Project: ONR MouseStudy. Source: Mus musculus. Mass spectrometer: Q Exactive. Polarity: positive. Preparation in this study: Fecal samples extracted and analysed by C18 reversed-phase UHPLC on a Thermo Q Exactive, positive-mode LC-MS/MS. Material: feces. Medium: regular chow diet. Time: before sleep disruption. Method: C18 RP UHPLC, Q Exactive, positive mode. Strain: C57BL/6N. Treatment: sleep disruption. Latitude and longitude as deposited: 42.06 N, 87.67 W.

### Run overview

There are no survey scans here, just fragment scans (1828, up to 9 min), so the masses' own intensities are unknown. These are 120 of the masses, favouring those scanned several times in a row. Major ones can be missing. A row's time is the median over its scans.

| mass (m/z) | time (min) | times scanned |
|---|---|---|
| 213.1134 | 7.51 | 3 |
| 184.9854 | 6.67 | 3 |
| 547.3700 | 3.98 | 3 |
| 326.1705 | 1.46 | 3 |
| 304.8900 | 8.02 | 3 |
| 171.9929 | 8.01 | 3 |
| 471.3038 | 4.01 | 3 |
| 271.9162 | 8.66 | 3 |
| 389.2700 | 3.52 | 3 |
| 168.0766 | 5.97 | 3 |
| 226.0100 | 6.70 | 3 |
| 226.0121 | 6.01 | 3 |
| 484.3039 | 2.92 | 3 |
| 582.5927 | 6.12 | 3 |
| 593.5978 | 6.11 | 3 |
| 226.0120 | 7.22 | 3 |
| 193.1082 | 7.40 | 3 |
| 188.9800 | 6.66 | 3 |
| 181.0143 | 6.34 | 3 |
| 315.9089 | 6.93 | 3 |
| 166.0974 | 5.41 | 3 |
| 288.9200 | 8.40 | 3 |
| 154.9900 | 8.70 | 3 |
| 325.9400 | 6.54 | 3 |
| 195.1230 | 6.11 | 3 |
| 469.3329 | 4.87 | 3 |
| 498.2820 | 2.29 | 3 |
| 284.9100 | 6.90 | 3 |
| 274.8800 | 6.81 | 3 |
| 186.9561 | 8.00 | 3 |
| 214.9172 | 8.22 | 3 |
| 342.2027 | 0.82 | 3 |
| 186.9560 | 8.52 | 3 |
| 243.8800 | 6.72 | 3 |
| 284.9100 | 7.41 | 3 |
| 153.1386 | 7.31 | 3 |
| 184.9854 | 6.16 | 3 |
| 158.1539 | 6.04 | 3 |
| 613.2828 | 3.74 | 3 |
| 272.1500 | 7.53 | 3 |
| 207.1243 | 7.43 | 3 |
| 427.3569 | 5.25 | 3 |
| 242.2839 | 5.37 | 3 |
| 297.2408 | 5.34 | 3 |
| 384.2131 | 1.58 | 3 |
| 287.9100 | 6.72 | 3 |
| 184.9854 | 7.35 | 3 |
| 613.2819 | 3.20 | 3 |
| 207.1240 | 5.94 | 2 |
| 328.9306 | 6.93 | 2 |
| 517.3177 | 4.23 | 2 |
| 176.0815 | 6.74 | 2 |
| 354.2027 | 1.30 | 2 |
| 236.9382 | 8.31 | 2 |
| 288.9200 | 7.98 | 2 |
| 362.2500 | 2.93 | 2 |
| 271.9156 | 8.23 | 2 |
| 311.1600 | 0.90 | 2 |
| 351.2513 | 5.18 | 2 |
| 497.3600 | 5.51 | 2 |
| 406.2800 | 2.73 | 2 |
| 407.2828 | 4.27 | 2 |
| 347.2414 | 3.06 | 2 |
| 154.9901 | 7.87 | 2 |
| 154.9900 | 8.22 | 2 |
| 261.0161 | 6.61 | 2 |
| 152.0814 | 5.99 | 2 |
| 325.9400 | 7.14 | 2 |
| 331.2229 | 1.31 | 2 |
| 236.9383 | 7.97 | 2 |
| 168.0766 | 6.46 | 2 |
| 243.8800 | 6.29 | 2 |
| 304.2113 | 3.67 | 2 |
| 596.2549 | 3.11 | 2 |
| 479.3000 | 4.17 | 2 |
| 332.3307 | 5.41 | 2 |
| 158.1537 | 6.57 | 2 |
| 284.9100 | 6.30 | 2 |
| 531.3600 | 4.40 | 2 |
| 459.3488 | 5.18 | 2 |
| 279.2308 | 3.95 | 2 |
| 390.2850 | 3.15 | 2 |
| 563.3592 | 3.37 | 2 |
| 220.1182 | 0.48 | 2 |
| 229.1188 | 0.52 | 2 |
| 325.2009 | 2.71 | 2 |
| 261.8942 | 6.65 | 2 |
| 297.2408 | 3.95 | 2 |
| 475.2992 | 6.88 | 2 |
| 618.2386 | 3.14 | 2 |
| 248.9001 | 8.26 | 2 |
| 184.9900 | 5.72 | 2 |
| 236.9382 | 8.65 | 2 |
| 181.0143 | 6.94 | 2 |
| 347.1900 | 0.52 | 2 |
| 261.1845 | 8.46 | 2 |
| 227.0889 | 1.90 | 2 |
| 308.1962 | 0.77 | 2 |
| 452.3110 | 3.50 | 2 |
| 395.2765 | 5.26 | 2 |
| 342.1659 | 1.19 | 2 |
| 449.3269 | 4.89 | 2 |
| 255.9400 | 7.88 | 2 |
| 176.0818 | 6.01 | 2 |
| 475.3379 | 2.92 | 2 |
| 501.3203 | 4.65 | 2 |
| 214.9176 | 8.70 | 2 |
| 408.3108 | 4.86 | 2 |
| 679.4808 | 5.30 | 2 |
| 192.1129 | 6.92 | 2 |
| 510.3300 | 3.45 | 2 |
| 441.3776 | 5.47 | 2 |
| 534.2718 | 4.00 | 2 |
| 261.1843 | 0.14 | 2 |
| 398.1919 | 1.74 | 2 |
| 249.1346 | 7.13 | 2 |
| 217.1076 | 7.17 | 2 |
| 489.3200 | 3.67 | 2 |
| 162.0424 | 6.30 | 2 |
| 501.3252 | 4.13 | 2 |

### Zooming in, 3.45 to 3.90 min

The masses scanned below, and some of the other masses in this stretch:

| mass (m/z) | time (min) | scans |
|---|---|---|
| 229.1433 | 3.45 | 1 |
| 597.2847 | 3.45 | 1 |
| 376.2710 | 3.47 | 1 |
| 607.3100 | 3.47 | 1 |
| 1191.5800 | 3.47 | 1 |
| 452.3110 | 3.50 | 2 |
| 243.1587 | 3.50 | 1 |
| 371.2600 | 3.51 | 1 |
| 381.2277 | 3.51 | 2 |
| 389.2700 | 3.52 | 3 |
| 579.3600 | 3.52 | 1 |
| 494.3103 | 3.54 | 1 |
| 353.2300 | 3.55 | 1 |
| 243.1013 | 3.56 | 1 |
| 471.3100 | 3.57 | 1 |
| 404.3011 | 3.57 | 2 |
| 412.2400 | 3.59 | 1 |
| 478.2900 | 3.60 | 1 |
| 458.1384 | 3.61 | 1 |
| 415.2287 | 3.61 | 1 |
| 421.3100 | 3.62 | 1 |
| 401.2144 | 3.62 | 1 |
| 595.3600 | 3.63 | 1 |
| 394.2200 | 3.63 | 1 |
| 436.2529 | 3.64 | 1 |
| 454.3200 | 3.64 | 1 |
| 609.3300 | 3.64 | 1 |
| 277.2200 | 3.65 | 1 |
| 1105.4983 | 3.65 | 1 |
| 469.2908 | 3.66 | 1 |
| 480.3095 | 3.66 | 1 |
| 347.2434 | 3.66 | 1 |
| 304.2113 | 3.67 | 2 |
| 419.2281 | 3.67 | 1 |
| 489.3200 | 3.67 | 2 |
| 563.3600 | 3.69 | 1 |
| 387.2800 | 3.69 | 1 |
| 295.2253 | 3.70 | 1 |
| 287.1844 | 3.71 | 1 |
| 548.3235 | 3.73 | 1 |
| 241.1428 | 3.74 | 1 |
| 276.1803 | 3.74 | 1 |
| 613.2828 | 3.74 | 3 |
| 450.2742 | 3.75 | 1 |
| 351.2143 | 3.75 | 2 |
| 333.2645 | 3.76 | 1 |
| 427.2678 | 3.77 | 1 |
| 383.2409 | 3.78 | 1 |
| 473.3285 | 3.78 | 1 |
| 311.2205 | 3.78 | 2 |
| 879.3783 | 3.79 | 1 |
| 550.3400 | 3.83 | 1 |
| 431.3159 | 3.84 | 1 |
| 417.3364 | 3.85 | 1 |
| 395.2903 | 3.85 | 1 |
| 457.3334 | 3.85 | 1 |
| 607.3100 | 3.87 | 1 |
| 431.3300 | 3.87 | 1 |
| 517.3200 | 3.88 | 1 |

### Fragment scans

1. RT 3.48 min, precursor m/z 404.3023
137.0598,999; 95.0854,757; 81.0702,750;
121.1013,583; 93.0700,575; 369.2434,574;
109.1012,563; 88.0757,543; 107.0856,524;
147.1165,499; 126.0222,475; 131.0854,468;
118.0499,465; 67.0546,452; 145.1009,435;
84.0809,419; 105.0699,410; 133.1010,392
Tentative composition C21H42NO6+.
Peaks: 67.0546 C5H7+; 81.0702 C6H9+; 93.0700 C7H9+; 95.0854 C7H11+; 105.0699 C8H9+; 107.0856 C8H11+; 109.1012 C8H13+; 131.0854 C10H11+; 133.1010 C10H13+; 137.0598 C8H9O2+; 145.1009 C11H13+; 147.1165 C11H15+

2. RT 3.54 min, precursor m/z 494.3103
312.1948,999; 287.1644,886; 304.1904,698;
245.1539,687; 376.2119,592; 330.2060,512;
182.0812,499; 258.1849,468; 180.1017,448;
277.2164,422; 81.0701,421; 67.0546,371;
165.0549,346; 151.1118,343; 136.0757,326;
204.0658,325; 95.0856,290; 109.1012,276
Ion C27H44NO7+, likely [M+H]+ of C27H43NO7; structure open. A better scan would help confirm this.
Peaks: 67.0546 C5H7+; 81.0701 C6H9+; 95.0856 C7H11+; 109.1012 C8H13+; 136.0757 C8H10NO+; 151.1118 C10H15O+; 165.0549 C9H9O3+; 180.1017 C10H14NO2+; 182.0812 C9H12NO3+; 204.0658 C11H10NO3+; 245.1539 C16H21O2+; 258.1849 C17H24NO+; 277.2164 C18H29O2+; 287.1644 C18H23O3+; 304.1904 C18H26NO3+; 312.1948 C17H28O5+•; 330.2060 C20H28NO3+; 376.2119 C21H30NO5+

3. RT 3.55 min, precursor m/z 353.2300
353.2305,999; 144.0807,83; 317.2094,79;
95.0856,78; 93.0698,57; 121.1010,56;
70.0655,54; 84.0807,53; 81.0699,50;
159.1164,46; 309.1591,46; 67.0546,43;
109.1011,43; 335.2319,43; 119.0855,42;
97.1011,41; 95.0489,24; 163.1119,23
Neutral losses: 2 H2O to 317.2094. Small ions: 159.1164 C12H15+, 144.0807 C10H10N+, 119.0855 C9H11+, 109.1011 C8H13+, 97.1011 C7H13+, 95.0856 C7H11+, 93.0698 C7H9+, 84.0807 C5H10N+, 81.0699 C6H9+, 70.0655 C4H8N+, 67.0546 C5H7+. Commonly read as 84.0807 (lysine or pipecolate immonium), 70.0655 (proline immonium), though other structures fit.

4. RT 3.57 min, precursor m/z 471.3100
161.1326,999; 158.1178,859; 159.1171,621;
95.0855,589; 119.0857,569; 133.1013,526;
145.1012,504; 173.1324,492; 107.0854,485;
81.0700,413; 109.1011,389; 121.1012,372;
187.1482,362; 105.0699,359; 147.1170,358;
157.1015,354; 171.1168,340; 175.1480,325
Small ions: 173.1324 C13H17+, 171.1168 C13H15+, 161.1326 C12H17+, 159.1171 C12H15+, 157.1015 C12H13+, 147.1170 C11H15+, 145.1012 C11H13+, 133.1013 C10H13+, 119.0857 C9H11+, 109.1011 C8H13+, 107.0854 C8H11+, 105.0699 C8H9+, 95.0855 C7H11+, 81.0700 C6H9+.

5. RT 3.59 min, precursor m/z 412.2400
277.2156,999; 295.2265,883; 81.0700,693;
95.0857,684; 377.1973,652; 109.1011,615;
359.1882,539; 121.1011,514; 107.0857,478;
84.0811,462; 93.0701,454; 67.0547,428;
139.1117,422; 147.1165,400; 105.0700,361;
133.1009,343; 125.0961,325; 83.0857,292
Small ions: 147.1165 C11H15+, 133.1009 C10H13+, 109.1011 C8H13+, 107.0857 C8H11+, 105.0700 C8H9+, 95.0857 C7H11+, 93.0701 C7H9+, 84.0811 C5H10N+, 83.0857 C6H11+, 81.0700 C6H9+, 67.0547 C5H7+. Commonly read as 84.0811 (lysine or pipecolate immonium), though other structures fit.

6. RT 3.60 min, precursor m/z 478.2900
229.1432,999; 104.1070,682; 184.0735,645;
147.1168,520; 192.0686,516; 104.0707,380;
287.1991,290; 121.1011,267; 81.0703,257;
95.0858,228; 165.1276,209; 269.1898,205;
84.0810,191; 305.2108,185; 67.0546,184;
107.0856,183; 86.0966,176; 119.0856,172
LPC 15:2, C23H44NO7P, [M+H]+; lysophosphatidylcholine by its class-specific fragments.
Peaks: 67.0546 C5H7+; 81.0703 C6H9+; 84.0810 C5H10N+; 86.0966 C5H12N+; 95.0858 C7H11+; 104.0707 C4H10NO2+; 104.1070 C5H14NO+; 107.0856 C8H11+; 119.0856 C9H11+; 147.1168 C11H15+; 165.1276 C11H17O+; 184.0735 C5H15NO4P+; 229.1432 C12H21O4+

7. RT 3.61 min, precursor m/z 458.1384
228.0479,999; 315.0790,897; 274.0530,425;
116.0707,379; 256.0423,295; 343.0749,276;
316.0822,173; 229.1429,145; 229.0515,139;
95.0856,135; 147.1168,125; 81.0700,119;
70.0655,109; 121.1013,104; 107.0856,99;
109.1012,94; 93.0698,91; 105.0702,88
Tentative formulas, best first: C22H24N3O6S+, score 0.16. Small ions: 147.1168 C11H15+, 116.0707 C5H10NO2+, 109.1012 C8H13+, 107.0856 C8H11+, 105.0702 C8H9+, 95.0856 C7H11+, 93.0698 C7H9+, 81.0700 C6H9+, 70.0655 C4H8N+.

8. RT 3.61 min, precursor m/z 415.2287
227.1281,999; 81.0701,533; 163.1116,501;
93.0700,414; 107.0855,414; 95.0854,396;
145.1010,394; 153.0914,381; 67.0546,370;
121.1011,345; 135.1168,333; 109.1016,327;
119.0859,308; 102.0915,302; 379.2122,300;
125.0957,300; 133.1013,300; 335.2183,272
Tentative composition C19H36NaO8+. Another ion of the same compound would help confirm this.
Peaks: 67.0546 C5H7+; 81.0701 C6H9+; 93.0700 C7H9+; 95.0854 C7H11+; 107.0855 C8H11+; 109.1016 C8H13+; 119.0859 C9H11+; 125.0957 C8H13O+; 133.1013 C10H13+; 135.1168 C10H15+; 145.1010 C11H13+; 153.0914 C9H13O2+; 163.1116 C11H15O+; 227.1281 C12H19O4+; 335.2183 C18H32NaO4+

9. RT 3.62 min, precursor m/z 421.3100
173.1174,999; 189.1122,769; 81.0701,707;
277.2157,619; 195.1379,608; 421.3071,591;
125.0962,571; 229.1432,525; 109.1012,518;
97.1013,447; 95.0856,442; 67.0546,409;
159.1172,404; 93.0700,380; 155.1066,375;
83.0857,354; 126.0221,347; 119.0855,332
Small ions: 159.1172 C12H15+, 119.0855 C9H11+, 109.1012 C8H13+, 97.1013 C7H13+, 95.0856 C7H11+, 93.0700 C7H9+, 83.0857 C6H11+, 81.0701 C6H9+, 67.0546 C5H7+.

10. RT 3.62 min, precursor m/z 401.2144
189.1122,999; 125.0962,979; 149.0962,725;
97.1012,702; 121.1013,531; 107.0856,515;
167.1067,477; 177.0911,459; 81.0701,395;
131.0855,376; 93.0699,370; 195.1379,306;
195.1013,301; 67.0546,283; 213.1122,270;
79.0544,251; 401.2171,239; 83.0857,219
Ion C20H33O8+, likely [M+H]+ of C20H32O8; structure open.
Peaks: 67.0546 C5H7+; 79.0544 C6H7+; 81.0701 C6H9+; 83.0857 C6H11+; 93.0699 C7H9+; 97.1012 C7H13+; 107.0856 C8H11+; 125.0962 C8H13O+; 131.0855 C10H11+; 149.0962 C10H13O+; 167.1067 C10H15O2+; 177.0911 C11H13O2+; 189.1122 C9H17O4+; 195.1013 C11H15O3+; 195.1379 C12H19O2+; 213.1122 C11H17O4+; 401.2171 C20H33O8+ (precursor)

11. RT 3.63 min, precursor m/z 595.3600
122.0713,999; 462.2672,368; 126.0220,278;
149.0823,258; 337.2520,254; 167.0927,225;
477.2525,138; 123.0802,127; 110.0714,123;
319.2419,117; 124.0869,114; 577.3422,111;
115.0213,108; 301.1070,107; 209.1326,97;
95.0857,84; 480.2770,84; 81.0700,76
Small ions: 95.0857 C7H11+, 81.0700 C6H9+.

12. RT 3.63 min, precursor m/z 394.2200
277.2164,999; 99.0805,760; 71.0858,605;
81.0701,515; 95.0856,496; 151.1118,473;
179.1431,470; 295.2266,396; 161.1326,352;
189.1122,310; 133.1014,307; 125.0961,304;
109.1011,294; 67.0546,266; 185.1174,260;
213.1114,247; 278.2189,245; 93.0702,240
Tentative formulas, best first: C21H32NO6+, score 0.25. Small ions: 161.1326 C12H17+, 133.1014 C10H13+, 109.1011 C8H13+, 95.0856 C7H11+, 93.0702 C7H9+, 81.0701 C6H9+, 71.0858 C5H11+, 67.0546 C5H7+.

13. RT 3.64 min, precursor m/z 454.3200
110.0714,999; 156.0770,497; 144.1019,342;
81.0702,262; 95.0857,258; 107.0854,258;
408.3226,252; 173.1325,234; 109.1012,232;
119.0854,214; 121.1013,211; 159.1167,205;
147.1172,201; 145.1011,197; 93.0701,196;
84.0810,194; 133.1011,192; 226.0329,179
Small ions: 173.1325 C13H17+, 159.1167 C12H15+, 147.1172 C11H15+, 145.1011 C11H13+, 133.1011 C10H13+, 119.0854 C9H11+, 109.1012 C8H13+, 107.0854 C8H11+, 95.0857 C7H11+, 93.0701 C7H9+, 84.0810 C5H10N+, 81.0702 C6H9+. Commonly read as 84.0810 (lysine or pipecolate immonium), though other structures fit.

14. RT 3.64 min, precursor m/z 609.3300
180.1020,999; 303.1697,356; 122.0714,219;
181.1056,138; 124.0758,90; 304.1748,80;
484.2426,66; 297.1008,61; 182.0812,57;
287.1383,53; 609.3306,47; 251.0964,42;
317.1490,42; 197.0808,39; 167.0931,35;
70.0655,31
Tentative composition C33H45N4O7+.
Peaks: 122.0714 C6H8N3+; 124.0758 C7H10NO+; 180.1020 C10H14NO2+; 182.0812 C9H12NO3+; 287.1383 C16H19N2O3+; 297.1008 C20H13N2O+; 303.1697 C17H23N2O3+; 317.1490 C17H21N2O4+; 484.2426 C26H34N3O6+; 609.3306 C33H45N4O7+ (precursor)

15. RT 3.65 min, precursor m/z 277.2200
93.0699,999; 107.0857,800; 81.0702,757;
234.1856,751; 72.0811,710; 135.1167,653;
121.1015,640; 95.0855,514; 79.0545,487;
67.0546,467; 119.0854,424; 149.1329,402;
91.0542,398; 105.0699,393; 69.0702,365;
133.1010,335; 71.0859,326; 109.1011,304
Small ions: 72.0811 C4H10N+, 71.0859 C5H11+, 69.0702 C5H9+, 67.0546 C5H7+.

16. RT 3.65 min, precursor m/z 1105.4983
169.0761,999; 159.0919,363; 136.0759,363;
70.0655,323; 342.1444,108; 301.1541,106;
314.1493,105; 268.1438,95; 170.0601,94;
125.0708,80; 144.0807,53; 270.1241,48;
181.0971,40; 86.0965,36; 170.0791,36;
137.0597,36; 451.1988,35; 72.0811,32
Small ions: 144.0807 C10H10N+, 70.0655 C4H8N+. Commonly read as 70.0655 (proline immonium), though other structures fit.

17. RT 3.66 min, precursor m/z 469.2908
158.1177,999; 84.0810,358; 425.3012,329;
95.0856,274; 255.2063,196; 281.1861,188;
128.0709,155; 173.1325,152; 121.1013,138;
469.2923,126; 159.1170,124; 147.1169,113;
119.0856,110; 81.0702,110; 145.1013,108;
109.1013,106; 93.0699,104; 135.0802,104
Tentative formulas, best first: C24H41N2O7+, score 0.21. Neutral losses: CO2 to 425.3012. Small ions: 173.1325 C13H17+, 159.1170 C12H15+, 147.1169 C11H15+, 145.1013 C11H13+, 119.0856 C9H11+, 109.1013 C8H13+, 95.0856 C7H11+, 93.0699 C7H9+, 84.0810 C5H10N+, 81.0702 C6H9+. Commonly read as 84.0810 (lysine or pipecolate immonium), though other structures fit.

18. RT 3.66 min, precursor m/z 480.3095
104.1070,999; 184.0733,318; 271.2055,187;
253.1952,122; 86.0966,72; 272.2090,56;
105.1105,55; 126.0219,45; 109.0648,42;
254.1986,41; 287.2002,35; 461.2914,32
Level 3: LPC 15:1 | C23H46NO7P | [M+H]+.
Peaks: 86.0966 C5H12N+; 104.1070 C5H14NO+; 109.0648 C7H9O+; 184.0733 C5H15NO4P+; 253.1952 C19H25+

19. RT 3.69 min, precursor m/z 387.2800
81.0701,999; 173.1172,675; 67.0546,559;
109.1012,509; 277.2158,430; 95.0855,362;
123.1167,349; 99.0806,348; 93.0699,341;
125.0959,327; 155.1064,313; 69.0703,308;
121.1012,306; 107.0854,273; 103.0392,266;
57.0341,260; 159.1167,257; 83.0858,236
Small ions: 159.1167 C12H15+, 123.1167 C9H15+, 109.1012 C8H13+, 107.0854 C8H11+, 103.0392 C4H7O3+, 95.0855 C7H11+, 93.0699 C7H9+, 83.0858 C6H11+, 81.0701 C6H9+, 69.0703 C5H9+, 67.0546 C5H7+, 57.0341 C3H5O+.

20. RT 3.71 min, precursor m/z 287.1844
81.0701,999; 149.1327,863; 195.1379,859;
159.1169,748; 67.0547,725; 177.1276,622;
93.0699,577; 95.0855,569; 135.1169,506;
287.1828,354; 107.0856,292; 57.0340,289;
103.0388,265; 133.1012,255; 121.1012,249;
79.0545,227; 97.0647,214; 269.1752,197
The ion is C15H27O5+.
Peaks: 57.0340 C3H5O+; 67.0547 C5H7+; 79.0545 C6H7+; 81.0701 C6H9+; 93.0699 C7H9+; 95.0855 C7H11+; 97.0647 C6H9O+; 103.0388 C4H7O3+; 107.0856 C8H11+; 133.1012 C10H13+; 135.1169 C10H15+; 149.1327 C11H17+; 159.1169 C12H15+; 177.1276 C12H17O+; 195.1379 C12H19O2+; 269.1752 C15H25O4+; 287.1828 C15H27O5+ (precursor)

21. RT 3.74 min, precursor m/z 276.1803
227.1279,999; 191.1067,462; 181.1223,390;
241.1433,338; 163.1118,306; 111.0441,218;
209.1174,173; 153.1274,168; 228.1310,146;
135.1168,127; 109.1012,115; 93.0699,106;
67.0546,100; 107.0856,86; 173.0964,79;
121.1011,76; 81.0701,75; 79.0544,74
Level 3: related to the [M+NH4]+ ion of 4-Oxododecanedioic acid, O=C(O)CCCCCCCC(=O)CCC(=O)O, with +CH2 (+14.0157 Da). Ion C13H26NO5+, neutral C13H22O5. The formula is firmer than the structure.
Peaks: 79.0544 C6H7+; 93.0699 C7H9+; 107.0856 C8H11+; 109.1012 C8H13+; 111.0441 C6H7O2+; 135.1168 C10H15+; 153.1274 C10H17O+; 163.1118 C11H15O+; 173.0964 C12H13O+; 181.1223 C11H17O2+; 191.1067 C12H15O2+; 209.1174 C12H17O3+; 227.1279 C12H19O4+; 241.1433 C13H21O4+

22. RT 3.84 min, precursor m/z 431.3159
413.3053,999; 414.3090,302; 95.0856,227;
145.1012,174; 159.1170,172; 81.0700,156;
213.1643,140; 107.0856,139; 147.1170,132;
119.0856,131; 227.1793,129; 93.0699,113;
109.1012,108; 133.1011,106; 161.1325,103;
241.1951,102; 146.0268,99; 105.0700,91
CC(CCCC(CO)C(=O)O)C1CCC2C3C(O)CC4CC(O)CCC4(C)C3CC(O)C12C or a close isomer (C27H46O6, [M+H-2H2O]+).
Possible structures for C27H46O6 [M+H-2H2O]+ (probability): CC(CCCC(CO)C(=O)O)C1CCC2C3C(O)CC4CC(O)CCC4(C)C3CC(O)C12C 0.32; CC(CCC(O)C(C)C(=O)O)C1CCC2C3C(O)CC4CC(O)CCC4(C)C3CC(O)C12C 0.07; CC(CC(O)CC(C)C1CCC2C3C(O)CC4CC(O)CCC4(C)C3CC(O)C12C)C(=O)O 0.04; something else 0.57
Peaks: 81.0700 C6H9+; 93.0699 C7H9+; 95.0856 C7H11+; 105.0700 C8H9+; 107.0856 C8H11+; 109.1012 C8H13+; 119.0856 C9H11+; 133.1011 C10H13+; 145.1012 C11H13+; 147.1170 C11H15+; 159.1170 C12H15+; 161.1325 C12H17+; 213.1643 C16H21+; 227.1793 C17H23+; 241.1951 C18H25+; 413.3053 C27H41O3+

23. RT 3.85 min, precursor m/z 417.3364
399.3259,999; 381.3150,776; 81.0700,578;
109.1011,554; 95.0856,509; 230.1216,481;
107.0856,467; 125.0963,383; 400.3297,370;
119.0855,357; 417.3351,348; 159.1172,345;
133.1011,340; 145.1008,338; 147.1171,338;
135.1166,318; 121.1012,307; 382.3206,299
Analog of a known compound (CC(C)CCCC(C)C1CCC2C3CC4OC45CC(O)CCC5(C)C3CCC12C); mass difference +13.9793, +O -H2. Likely C27H44O3, observed as [M+H]+. The scaffold is a hypothesis.
Peaks: 81.0700 C6H9+; 95.0856 C7H11+; 107.0856 C8H11+; 109.1011 C8H13+; 119.0855 C9H11+; 133.1011 C10H13+; 135.1166 C10H15+; 145.1008 C11H13+; 147.1171 C11H15+; 159.1172 C12H15+; 381.3150 C27H41O+; 399.3259 C27H43O2+; 417.3351 C27H45O3+ (precursor)

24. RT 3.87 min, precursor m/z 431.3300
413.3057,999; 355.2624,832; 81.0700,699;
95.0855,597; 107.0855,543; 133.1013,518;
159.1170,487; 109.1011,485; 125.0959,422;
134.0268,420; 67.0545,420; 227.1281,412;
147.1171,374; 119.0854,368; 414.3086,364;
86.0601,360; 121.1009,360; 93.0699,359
Small ions: 159.1170 C12H15+, 147.1171 C11H15+, 133.1013 C10H13+, 119.0854 C9H11+, 109.1011 C8H13+, 107.0855 C8H11+, 95.0855 C7H11+, 93.0699 C7H9+, 86.0601 C4H8NO+, 81.0700 C6H9+, 67.0545 C5H7+.

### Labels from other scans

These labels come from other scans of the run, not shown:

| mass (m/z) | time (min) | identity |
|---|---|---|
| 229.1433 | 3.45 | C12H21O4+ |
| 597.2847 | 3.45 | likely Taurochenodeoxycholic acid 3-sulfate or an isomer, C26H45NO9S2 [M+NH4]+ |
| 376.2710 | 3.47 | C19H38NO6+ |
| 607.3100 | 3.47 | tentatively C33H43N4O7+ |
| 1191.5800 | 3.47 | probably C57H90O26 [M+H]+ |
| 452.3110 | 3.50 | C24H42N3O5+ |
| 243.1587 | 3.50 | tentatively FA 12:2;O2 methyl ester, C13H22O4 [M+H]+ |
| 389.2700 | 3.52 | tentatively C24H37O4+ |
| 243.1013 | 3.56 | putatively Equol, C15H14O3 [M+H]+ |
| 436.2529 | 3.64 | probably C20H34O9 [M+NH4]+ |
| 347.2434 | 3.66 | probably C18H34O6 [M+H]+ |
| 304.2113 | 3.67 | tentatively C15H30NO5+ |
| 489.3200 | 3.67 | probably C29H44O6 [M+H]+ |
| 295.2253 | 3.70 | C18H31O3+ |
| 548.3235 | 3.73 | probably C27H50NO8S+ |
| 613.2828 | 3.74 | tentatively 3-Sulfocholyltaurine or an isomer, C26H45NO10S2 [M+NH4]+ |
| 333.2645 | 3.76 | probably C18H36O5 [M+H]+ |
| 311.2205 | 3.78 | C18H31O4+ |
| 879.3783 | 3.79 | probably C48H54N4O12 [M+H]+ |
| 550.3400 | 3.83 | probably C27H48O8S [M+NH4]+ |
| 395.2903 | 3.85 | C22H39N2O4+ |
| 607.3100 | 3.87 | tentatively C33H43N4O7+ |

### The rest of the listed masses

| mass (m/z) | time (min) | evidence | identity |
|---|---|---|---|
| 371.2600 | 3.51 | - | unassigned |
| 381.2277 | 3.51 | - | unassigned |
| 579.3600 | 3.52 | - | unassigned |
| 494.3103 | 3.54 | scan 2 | probably C27H43NO7 [M+H]+ |
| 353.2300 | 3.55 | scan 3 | unassigned |
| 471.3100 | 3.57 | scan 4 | unassigned |
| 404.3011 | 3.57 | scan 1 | tentatively C21H42NO6+ |
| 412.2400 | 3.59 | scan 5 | unassigned |
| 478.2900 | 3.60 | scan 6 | LPC 15:2, C23H44NO7P [M+H]+ |
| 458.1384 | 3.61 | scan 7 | unassigned |
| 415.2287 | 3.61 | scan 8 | tentatively C19H36NaO8+ |
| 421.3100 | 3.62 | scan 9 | unassigned |
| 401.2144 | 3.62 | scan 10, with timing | probably [M+H-H2O]+ of the molecule that gives 436.2529 (C20H34O9) |
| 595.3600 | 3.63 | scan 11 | unassigned |
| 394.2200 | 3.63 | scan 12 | unassigned |
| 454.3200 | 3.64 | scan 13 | unassigned |
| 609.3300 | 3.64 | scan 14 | tentatively C33H45N4O7+ |
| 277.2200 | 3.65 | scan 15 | unassigned |
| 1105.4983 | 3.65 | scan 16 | unassigned |
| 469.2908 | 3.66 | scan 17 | unassigned |
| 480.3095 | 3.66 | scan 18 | LPC 15:1, C23H46NO7P [M+H]+ |
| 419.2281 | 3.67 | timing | probably [M+H]+ of the molecule that gives 436.2529 (C20H34O9) |
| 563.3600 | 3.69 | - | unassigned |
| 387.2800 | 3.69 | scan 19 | unassigned |
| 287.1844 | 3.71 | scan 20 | C15H27O5+ |
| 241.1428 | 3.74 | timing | probably [M+H-H2O]+ of the molecule that gives 276.1803 (C13H22O5) |
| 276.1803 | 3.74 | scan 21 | probably C13H22O5 [M+NH4]+ |
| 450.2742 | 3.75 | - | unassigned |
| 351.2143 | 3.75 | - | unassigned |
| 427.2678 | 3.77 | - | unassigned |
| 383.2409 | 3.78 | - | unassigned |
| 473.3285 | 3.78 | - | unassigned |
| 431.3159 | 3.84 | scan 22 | CC(CCCC(CO)C(=O)O)C1CCC2C3C(O)CC4CC(O)CCC4(C)C3CC(O)C12C or an isomer, C27H46O6 [M+H-2H2O]+ |
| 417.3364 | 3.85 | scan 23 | probably C27H44O3 [M+H]+ |
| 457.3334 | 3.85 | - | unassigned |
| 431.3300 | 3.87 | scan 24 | unassigned |
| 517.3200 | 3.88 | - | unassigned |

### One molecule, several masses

- At 3.64 min, 3 masses probably come from one molecule, C20H34O9: 436.2529 [M+NH4]+, 419.2281 [M+H]+ and 401.2144 [M+H-H2O]+.
- At 3.74 min, 2 masses probably come from one molecule, C13H22O5: 276.1803 [M+NH4]+ and 241.1428 [M+H-H2O]+.